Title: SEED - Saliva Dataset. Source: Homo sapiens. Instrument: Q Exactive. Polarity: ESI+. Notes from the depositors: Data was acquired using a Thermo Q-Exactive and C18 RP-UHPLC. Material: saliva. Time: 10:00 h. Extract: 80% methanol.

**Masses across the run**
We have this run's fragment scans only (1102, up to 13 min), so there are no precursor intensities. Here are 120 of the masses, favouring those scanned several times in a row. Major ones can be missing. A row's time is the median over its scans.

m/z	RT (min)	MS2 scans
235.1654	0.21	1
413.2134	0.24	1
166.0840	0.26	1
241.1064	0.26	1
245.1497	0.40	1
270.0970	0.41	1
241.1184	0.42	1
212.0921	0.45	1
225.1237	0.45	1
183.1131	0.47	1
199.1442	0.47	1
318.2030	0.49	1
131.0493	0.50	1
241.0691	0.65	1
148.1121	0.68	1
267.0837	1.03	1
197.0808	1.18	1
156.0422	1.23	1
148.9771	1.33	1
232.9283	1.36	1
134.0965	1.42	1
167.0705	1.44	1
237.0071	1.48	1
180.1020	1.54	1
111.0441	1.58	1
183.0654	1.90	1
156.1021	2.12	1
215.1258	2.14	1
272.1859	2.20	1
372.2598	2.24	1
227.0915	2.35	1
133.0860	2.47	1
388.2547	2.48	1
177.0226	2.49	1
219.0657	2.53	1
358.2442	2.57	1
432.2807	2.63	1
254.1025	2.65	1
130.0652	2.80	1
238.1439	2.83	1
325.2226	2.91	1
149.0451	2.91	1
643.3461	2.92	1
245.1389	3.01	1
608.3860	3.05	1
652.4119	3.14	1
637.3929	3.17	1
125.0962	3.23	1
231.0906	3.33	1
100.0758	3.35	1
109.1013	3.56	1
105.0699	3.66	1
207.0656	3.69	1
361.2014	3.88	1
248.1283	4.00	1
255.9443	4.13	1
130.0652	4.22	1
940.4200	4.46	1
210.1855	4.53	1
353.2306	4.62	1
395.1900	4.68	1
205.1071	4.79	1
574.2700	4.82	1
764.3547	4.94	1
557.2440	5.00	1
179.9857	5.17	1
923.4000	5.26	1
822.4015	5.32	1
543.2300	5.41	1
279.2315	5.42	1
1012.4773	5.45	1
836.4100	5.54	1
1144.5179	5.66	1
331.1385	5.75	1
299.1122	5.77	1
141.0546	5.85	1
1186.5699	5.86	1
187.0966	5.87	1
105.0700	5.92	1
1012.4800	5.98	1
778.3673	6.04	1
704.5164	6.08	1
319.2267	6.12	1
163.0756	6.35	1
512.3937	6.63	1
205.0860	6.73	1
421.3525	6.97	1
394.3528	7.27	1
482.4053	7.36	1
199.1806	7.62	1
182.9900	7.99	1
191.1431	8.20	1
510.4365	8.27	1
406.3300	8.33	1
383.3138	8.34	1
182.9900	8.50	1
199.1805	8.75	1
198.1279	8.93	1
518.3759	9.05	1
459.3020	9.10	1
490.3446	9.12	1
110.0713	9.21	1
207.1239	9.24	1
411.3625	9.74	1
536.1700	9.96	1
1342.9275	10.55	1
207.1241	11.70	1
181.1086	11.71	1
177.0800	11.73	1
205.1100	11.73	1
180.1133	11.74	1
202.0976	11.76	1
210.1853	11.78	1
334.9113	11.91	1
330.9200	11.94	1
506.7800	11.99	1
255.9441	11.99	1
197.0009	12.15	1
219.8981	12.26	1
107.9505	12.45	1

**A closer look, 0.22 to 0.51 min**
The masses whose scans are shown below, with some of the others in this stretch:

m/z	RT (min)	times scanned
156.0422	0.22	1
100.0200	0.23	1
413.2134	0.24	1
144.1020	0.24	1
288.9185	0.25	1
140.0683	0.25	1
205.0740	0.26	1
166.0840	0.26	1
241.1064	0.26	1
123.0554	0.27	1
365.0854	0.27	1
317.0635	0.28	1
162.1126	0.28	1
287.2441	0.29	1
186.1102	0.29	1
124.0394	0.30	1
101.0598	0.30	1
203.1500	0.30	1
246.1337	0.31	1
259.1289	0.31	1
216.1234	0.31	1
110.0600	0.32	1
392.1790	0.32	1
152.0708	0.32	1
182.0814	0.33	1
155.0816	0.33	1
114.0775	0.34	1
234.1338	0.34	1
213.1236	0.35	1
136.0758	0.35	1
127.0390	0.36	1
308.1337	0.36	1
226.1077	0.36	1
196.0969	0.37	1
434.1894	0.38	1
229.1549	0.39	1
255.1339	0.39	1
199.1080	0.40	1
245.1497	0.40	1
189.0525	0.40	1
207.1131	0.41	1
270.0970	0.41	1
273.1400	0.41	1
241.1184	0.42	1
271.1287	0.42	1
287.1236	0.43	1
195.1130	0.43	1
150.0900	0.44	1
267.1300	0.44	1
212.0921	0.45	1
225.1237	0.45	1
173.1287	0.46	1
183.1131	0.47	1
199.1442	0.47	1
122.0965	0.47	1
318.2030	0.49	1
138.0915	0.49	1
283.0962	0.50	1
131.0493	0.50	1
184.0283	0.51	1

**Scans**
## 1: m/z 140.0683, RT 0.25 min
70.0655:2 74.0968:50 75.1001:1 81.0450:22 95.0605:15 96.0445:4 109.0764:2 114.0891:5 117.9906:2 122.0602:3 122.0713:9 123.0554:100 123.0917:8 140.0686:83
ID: Small ions: 95.0605 C5H7N2+, 81.0450 C4H5N2+. No confident formula. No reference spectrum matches.

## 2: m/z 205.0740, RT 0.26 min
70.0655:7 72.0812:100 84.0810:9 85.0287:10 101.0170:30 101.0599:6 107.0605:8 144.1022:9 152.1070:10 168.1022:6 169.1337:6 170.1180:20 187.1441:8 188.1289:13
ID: Tentative composition C9H14KN2O+. This ion alone may not settle the call. Confidence 0.64.
Assigned peaks: 152.1070: C9H14NO+ loss of KN | 107.0605: C6H7N2+ loss of C3H7KO | 84.0810: C5H10N+ | 72.0812: C4H10N+ | 70.0655: C4H8N+

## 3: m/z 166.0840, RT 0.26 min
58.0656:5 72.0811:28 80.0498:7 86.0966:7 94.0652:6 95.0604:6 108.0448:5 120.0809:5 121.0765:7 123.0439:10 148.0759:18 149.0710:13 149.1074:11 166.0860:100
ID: Small ions: 121.0765 C7H9N2+, 108.0448 C6H6NO+, 95.0604 C5H7N2+, 94.0652 C6H8N+, 86.0966 C5H12N+, 72.0811 C4H10N+, 58.0656 C3H8N+. Possible markers: 86.0966 (leucine or isoleucine immonium). No confident formula. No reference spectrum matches.

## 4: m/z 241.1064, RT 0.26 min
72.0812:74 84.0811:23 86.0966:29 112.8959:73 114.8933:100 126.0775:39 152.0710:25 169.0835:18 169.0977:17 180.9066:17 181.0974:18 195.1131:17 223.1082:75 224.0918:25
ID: The ion is C8H18KN4O2+. This ion alone may not settle the call.

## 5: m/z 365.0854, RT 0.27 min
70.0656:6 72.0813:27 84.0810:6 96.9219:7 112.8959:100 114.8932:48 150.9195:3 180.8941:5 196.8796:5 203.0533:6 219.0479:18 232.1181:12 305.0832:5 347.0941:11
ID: Tentative composition C15H18NaO9+. This scan alone may not settle the call.

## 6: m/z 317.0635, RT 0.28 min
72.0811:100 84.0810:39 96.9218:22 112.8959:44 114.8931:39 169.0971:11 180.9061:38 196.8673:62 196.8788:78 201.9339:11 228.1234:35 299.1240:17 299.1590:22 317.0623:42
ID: Small ions: 169.0971 C8H13N2O2+, 84.0810 C5H10N+, 72.0811 C4H10N+. Possible markers: 84.0810 (lysine or pipecolate immonium). No confident formula. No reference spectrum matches.

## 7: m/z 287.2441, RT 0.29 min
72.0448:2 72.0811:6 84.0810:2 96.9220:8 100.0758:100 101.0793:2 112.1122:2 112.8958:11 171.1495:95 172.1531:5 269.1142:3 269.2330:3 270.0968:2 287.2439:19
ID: [M+H]+ of C14H30N4O2, probably N1,N12-Diacetylspermine, CC(=O)NCCCNCCCCNCCCNC(C)=O. Confidence 0.73.
Assigned peaks: 287.2439: C14H31N4O2+ precursor | 171.1495: C9H19N2O+ (piece *CCCCNCCCNC(C)=O) | 100.0758: C5H10NO+ (piece *CCCNC(C)=O) | 72.0811: C4H10N+
Candidates for C14H30N4O2 [M+H]+, with the chance of each: N1,N12-Diacetylspermine, CC(=O)NCCCNCCCCNCCCNC(C)=O, p=0.73 | something else, p=0.27

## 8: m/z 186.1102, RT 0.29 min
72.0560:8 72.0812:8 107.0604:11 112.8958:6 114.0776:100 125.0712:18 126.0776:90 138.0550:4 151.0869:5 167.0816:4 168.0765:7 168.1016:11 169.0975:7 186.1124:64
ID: Small ions: 125.0712 C6H9N2O+, 72.0812 C4H10N+. No confident formula. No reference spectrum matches.

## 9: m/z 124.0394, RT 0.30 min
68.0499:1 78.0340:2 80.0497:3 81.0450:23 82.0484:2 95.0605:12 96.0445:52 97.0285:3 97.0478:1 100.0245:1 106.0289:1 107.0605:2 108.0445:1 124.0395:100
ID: Ion C6H6NO2+, likely [M+H]+ of C6H5NO2; structure open. Confidence 0.75.
Assigned peaks: 124.0395: C6H6NO2+ precursor | 97.0285: C5H5O2+ loss of HCN | 96.0445: C5H6NO+ loss of CO | 80.0497: C5H6N+ loss of CO2
Candidates for C6H5NO2 [M+H]+, with the chance of each: 5-iminocyclohex-3-ene-1,2-dione, N=C1C=CC(=O)C(=O)C1, p=0.06 | 6-iminocyclohex-3-ene-1,2-dione, N=C1CC=CC(=O)C1=O, p=0.06 | something else, p=0.88

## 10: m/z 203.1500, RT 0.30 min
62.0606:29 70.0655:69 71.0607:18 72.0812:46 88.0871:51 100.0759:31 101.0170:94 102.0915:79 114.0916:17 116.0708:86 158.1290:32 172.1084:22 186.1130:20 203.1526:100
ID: Losses from the precursor: CH5N to 172.1084, CH3NO to 158.1290. Small ions: 172.1084 C7H14N3O2+, 158.1290 C7H16N3O+, 116.0708 C5H10NO2+, 114.0916 C6H12NO+, 102.0915 C5H12NO+, 100.0759 C5H10NO+, 88.0871 C3H10N3+, 72.0812 C4H10N+, 71.0607 C3H7N2+, 70.0655 C4H8N+, 62.0606 C2H8NO+. Possible markers: 70.0655 (proline immonium). No confident formula. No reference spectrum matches.

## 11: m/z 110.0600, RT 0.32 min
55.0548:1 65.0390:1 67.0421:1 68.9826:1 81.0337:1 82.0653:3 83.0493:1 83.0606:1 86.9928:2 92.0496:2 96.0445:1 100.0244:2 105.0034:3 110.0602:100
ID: The ion is C6H8NO+. Confidence 0.99.
Assigned peaks: 110.0602: C6H8NO+ precursor | 96.0445: C5H6NO+ loss of CH2 | 92.0496: C6H6N+ loss of H2O | 83.0493: C5H7O+ loss of HCN | 82.0653: C5H8N+ loss of CO | 81.0337: C5H5O+ loss of CH3N | 65.0390: C5H5+ loss of CH3NO | 55.0548: C4H7+ loss of C2HNO

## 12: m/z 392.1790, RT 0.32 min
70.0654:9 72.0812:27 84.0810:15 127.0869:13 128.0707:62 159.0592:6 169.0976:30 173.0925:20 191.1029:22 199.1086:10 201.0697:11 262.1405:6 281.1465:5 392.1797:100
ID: Small ions: 173.0925 C7H13N2O3+, 169.0976 C8H13N2O2+, 128.0707 C6H10NO2+, 127.0869 C6H11N2O+, 84.0810 C5H10N+, 72.0812 C4H10N+, 70.0654 C4H8N+. Possible markers: 84.0810 (lysine or pipecolate immonium). No confident formula. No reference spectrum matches.

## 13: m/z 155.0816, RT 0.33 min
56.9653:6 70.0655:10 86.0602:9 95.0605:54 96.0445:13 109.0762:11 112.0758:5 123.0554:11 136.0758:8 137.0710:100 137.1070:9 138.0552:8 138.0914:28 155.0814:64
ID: The ion is C7H11N2O2+. This scan alone may not settle the call. Confidence 0.98.
Assigned peaks: 155.0814: C7H11N2O2+ precursor | 138.0552: C7H8NO2+ loss of NH3 | 137.0710: C7H9N2O+ loss of H2O | 123.0554: C6H7N2O+ loss of CH4O | 112.0758: C6H10NO+ loss of HNCO | 109.0762: C6H9N2+ loss of CH2O2 | 96.0445: C5H6NO+ loss of C2H5NO | 95.0605: C5H7N2+ loss of C2H4O2 | 86.0602: C4H8NO+ loss of C3H3NO | 70.0655: C4H8N+ loss of C3H3NO2

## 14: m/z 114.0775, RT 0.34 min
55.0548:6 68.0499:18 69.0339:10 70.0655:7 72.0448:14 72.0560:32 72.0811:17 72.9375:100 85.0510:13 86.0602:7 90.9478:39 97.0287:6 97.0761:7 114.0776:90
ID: Ion C3H8N5+, likely [M+H]+ of C3H7N5; structure open.

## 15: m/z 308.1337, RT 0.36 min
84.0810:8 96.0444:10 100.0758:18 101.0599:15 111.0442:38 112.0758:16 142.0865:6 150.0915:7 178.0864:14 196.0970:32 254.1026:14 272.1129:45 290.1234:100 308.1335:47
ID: Tentative composition C12H22NO8+. This scan alone may not settle the call. Confidence 0.72.
Assigned peaks: 308.1335: C12H22NO8+ precursor | 290.1234: C12H20NO7+ loss of H2O | 272.1129: C12H18NO6+ loss of 2 H2O | 254.1026: C12H16NO5+ loss of 3 H2O | 196.0970: C10H14NO3+ | 178.0864: C10H12NO2+ | 150.0915: C9H12NO+ | 142.0865: C7H12NO2+ | 112.0758: C6H10NO+ | 111.0442: C6H7O2+ | 101.0599: C5H9O2+ | 100.0758: C5H10NO+ | 96.0444: C5H6NO+ | 84.0810: C5H10N+

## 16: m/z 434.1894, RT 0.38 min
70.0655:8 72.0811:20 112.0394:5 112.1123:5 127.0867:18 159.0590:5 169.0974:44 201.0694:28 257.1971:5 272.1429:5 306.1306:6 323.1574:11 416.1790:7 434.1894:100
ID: Ion C17H32N5O4S2+, likely [M+H]+ of C17H31N5O4S2; structure open. Confidence 0.87.
Assigned peaks: 434.1894: C17H32N5O4S2+ precursor | 416.1790: C17H30N5O3S2+ loss of H2O | 323.1574: C12H27N4O2S2+ | 306.1306: C12H24N3O2S2+ | 272.1429: C12H22N3O2S+ | 257.1971: C12H25N4O2+ | 169.0974: C8H13N2O2+ | 159.0590: C6H11N2OS+ | 127.0867: C6H11N2O+ | 112.1123: C7H14N+ | 112.0394: C5H6NO2+ | 72.0811: C4H10N+ | 70.0655: C4H8N+

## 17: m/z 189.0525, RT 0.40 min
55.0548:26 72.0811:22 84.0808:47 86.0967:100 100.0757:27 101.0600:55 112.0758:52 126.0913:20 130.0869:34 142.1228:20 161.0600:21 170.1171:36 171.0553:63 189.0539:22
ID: Small ions: 112.0758 C6H10NO+, 101.0600 C5H9O2+, 100.0757 C5H10NO+, 84.0808 C5H10N+, 72.0811 C4H10N+, 55.0548 C4H7+. Possible markers: 84.0808 (lysine or pipecolate immonium). No confident formula. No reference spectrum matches.

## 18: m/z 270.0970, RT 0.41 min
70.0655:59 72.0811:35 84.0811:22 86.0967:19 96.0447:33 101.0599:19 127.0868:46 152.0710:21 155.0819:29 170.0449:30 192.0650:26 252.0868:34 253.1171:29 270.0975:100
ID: Tentative composition C12H16NO6+. This scan alone may not settle the call. Confidence 0.85.
Assigned peaks: 270.0975: C12H16NO6+ precursor | 252.0868: C12H14NO5+ loss of H2O | 192.0650: C10H10NO3+ loss of C2H6O3 | 170.0449: C7H8NO4+ | 152.0710: C8H10NO2+ | 101.0599: C5H9O2+ | 96.0447: C5H6NO+ | 86.0967: C5H12N+ | 84.0811: C5H10N+ | 72.0811: C4H10N+ | 70.0655: C4H8N+

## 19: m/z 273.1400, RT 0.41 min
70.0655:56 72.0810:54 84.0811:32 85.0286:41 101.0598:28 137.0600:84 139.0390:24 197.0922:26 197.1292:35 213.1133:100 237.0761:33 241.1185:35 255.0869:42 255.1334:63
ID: Small ions: 84.0811 C5H10N+, 72.0810 C4H10N+, 70.0655 C4H8N+. Possible markers: 84.0811 (lysine or pipecolate immonium), 70.0655 (proline immonium). No confident formula. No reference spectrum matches.

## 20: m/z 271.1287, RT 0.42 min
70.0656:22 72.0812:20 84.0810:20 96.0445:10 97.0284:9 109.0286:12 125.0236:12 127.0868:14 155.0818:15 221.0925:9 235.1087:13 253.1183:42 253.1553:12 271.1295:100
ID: The ion is C12H19N2O5+. This scan alone may not settle the call. Confidence 0.96.
Assigned peaks: 271.1295: C12H19N2O5+ precursor | 253.1183: C12H17N2O4+ loss of H2O | 235.1087: C12H15N2O3+ loss of 2 H2O | 221.0925: C11H13N2O3+ | 155.0818: C7H11N2O2+ | 127.0868: C6H11N2O+ | 125.0236: C6H5O3+ | 109.0286: C6H5O2+ | 97.0284: C5H5O2+ | 96.0445: C5H6NO+ | 84.0810: C5H10N+ | 72.0812: C4H10N+ | 70.0656: C4H8N+

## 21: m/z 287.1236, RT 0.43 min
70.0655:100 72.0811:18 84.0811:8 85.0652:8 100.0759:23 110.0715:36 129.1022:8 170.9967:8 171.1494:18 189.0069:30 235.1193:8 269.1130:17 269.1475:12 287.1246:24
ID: Losses from the precursor: H2O to 269.1130. Small ions: 129.1022 C6H13N2O+, 110.0715 C5H8N3+, 100.0759 C5H10NO+, 85.0652 C5H9O+, 84.0811 C5H10N+, 72.0811 C4H10N+, 70.0655 C4H8N+. Possible markers: 110.0715 (histidine immonium), 70.0655 (proline immonium). No confident formula. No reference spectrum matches.

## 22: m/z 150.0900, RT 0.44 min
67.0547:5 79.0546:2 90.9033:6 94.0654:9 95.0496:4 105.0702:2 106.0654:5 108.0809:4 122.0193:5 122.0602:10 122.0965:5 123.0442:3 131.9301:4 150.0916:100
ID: Ion C9H12NO+, likely [M+H]+ of C9H11NO; structure open. Confidence 0.83.
Assigned peaks: 150.0916: C9H12NO+ precursor | 122.0965: C8H12N+ loss of CO | 122.0602: C7H8NO+ loss of C2H4 | 108.0809: C7H10N+ loss of C2H2O | 106.0654: C7H8N+ loss of C2H4O | 105.0702: C8H9+ loss of CH3NO | 95.0496: C6H7O+ loss of C3H5N | 94.0654: C6H8N+ loss of C3H4O | 79.0546: C6H7+ loss of C3H5NO | 67.0547: C5H7+ loss of C4H5NO

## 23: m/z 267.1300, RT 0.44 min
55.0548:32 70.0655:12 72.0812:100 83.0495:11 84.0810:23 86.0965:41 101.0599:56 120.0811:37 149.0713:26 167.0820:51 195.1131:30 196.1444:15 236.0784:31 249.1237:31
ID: Small ions: 101.0599 C5H9O2+, 86.0965 C5H12N+, 84.0810 C5H10N+, 83.0495 C5H7O+, 72.0812 C4H10N+, 70.0655 C4H8N+, 55.0548 C4H7+. Possible markers: 86.0965 (leucine or isoleucine immonium), 84.0810 (lysine or pipecolate immonium). Candidate ion formulas, none certain: C8H19N4O6+ 0.42. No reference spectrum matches.

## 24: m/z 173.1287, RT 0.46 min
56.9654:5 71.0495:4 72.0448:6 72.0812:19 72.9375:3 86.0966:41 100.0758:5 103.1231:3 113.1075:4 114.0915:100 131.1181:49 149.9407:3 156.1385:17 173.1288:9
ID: [M+H]+, C8H16N2O2, CC(=O)NCCCCNC(C)=O, N-(4-acetamidobutyl)acetamide [level 2].
Assigned peaks: 173.1288: C8H17N2O2+ precursor | 131.1181: C6H15N2O+ loss of C2H2O | 114.0915: C6H12NO+ (piece *CCCCNC(C)=O) | 113.1075: C6H13N2+ loss of C2H4O2 | 103.1231: C5H15N2+ loss of C3H2O2 | 100.0758: C5H10NO+ (piece *CCCNC(C)=O) | 86.0966: C5H12N+ loss of C3H5NO2 | 72.0812: C4H10N+ | 72.0448: C3H6NO+ | 71.0495: C4H7O+

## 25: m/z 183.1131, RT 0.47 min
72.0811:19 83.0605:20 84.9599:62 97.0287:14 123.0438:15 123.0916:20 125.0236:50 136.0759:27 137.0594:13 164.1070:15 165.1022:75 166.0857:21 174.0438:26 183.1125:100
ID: The ion is C9H15N2O2+. Confidence 0.99.
Assigned peaks: 183.1125: C9H15N2O2+ precursor | 166.0857: C9H12NO2+ loss of NH3 | 165.1022: C9H13N2O+ loss of H2O | 137.0594: C8H9O2+ loss of CH6N2 | 136.0759: C8H10NO+ loss of CH5NO | 123.0916: C7H11N2+ loss of C2H4O2 | 123.0438: C7H7O2+ loss of C2H8N2 | 97.0287: C5H5O2+ loss of C4H10N2 | 83.0605: C4H7N2+ | 72.0811: C4H10N+

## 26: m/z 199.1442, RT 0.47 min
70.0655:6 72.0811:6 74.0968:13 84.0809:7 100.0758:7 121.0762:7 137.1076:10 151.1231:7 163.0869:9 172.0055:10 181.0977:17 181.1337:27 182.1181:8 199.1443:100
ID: Tentative composition C10H19N2O2+. Confidence 0.84.
Assigned peaks: 199.1443: C10H19N2O2+ precursor | 182.1181: C10H16NO2+ loss of NH3 | 181.1337: C10H17N2O+ loss of H2O | 151.1231: C9H15N2+ loss of CH4O2 | 137.1076: C8H13N2+ loss of C2H6O2 | 121.0762: C7H9N2+ | 100.0758: C5H10NO+ loss of C5H9NO | 84.0809: C5H10N+ | 74.0968: C4H12N+ | 72.0811: C4H10N+ | 70.0655: C4H8N+

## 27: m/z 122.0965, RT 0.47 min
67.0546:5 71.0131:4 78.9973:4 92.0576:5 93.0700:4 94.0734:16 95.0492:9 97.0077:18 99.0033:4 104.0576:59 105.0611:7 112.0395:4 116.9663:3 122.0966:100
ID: Tentative composition C8H12N+.

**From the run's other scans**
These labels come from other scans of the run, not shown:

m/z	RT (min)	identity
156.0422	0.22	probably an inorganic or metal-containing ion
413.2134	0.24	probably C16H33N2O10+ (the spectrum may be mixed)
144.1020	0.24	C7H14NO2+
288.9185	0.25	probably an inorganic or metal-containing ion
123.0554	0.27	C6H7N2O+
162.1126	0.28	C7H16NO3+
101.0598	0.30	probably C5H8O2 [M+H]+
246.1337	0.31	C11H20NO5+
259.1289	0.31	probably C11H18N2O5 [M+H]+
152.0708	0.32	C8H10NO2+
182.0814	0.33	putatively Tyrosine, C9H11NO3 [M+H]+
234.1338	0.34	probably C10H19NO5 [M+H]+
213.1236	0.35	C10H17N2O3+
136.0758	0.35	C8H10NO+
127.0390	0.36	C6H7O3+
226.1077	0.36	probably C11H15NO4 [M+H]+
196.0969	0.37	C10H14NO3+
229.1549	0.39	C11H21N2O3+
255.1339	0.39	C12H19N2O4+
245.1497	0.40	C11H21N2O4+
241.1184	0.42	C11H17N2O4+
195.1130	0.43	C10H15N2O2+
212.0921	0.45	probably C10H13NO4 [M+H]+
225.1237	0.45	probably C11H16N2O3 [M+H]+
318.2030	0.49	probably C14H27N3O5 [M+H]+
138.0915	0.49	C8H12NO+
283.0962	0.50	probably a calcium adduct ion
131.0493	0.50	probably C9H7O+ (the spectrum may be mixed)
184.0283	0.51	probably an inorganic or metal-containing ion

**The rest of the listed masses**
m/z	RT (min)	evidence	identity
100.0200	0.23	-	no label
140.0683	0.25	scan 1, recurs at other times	no label (perhaps background, or a peak's tail)
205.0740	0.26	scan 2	tentatively C9H14KN2O+
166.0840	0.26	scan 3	no label
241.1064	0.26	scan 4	probably C8H18KN4O2+
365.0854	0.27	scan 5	tentatively C15H18NaO9+
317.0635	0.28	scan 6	no label
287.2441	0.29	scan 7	likely N1,N12-Diacetylspermine, C14H30N4O2 [M+H]+
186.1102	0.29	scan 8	no label
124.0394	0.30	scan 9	probably C6H5NO2 [M+H]+
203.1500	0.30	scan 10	no label
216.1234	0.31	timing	probably [M+H-H2O]+ of the molecule that gives 234.1338 (C10H19NO5)
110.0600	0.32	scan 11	C6H8NO+
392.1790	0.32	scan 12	no label
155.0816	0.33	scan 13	probably C7H11N2O2+
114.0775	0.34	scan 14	probably C3H7N5 [M+H]+
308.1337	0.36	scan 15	tentatively C12H22NO8+
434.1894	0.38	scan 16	probably C17H31N5O4S2 [M+H]+
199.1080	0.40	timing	probably [M+NH4]+ of the molecule that gives 182.0814 (putatively Tyrosine)
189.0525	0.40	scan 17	no label
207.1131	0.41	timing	probably [M+H-H2O]+ of the molecule that gives 225.1237 (C11H16N2O3)
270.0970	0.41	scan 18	tentatively C12H16NO6+
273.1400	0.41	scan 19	no label
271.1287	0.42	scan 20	probably C12H19N2O5+
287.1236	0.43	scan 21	no label
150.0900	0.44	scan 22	probably C9H11NO [M+H]+
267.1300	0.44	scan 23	no label
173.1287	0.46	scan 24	putatively N-(4-acetamidobutyl)acetamide, C8H16N2O2 [M+H]+
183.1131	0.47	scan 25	C9H15N2O2+
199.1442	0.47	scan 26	tentatively C10H19N2O2+
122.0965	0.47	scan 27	tentatively C8H12N+

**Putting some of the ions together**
- At 0.33 min, 2 masses probably come from one molecule, putatively Tyrosine (C9H11NO3): 182.0814 [M+H]+ and 199.1080 [M+NH4]+.
- At 0.34 min, 2 masses probably come from one molecule, C10H19NO5: 234.1338 [M+H]+ and 216.1234 [M+H-H2O]+.
- At 0.45 min, 2 masses probably come from one molecule, C11H16N2O3: 225.1237 [M+H]+ and 207.1131 [M+H-H2O]+.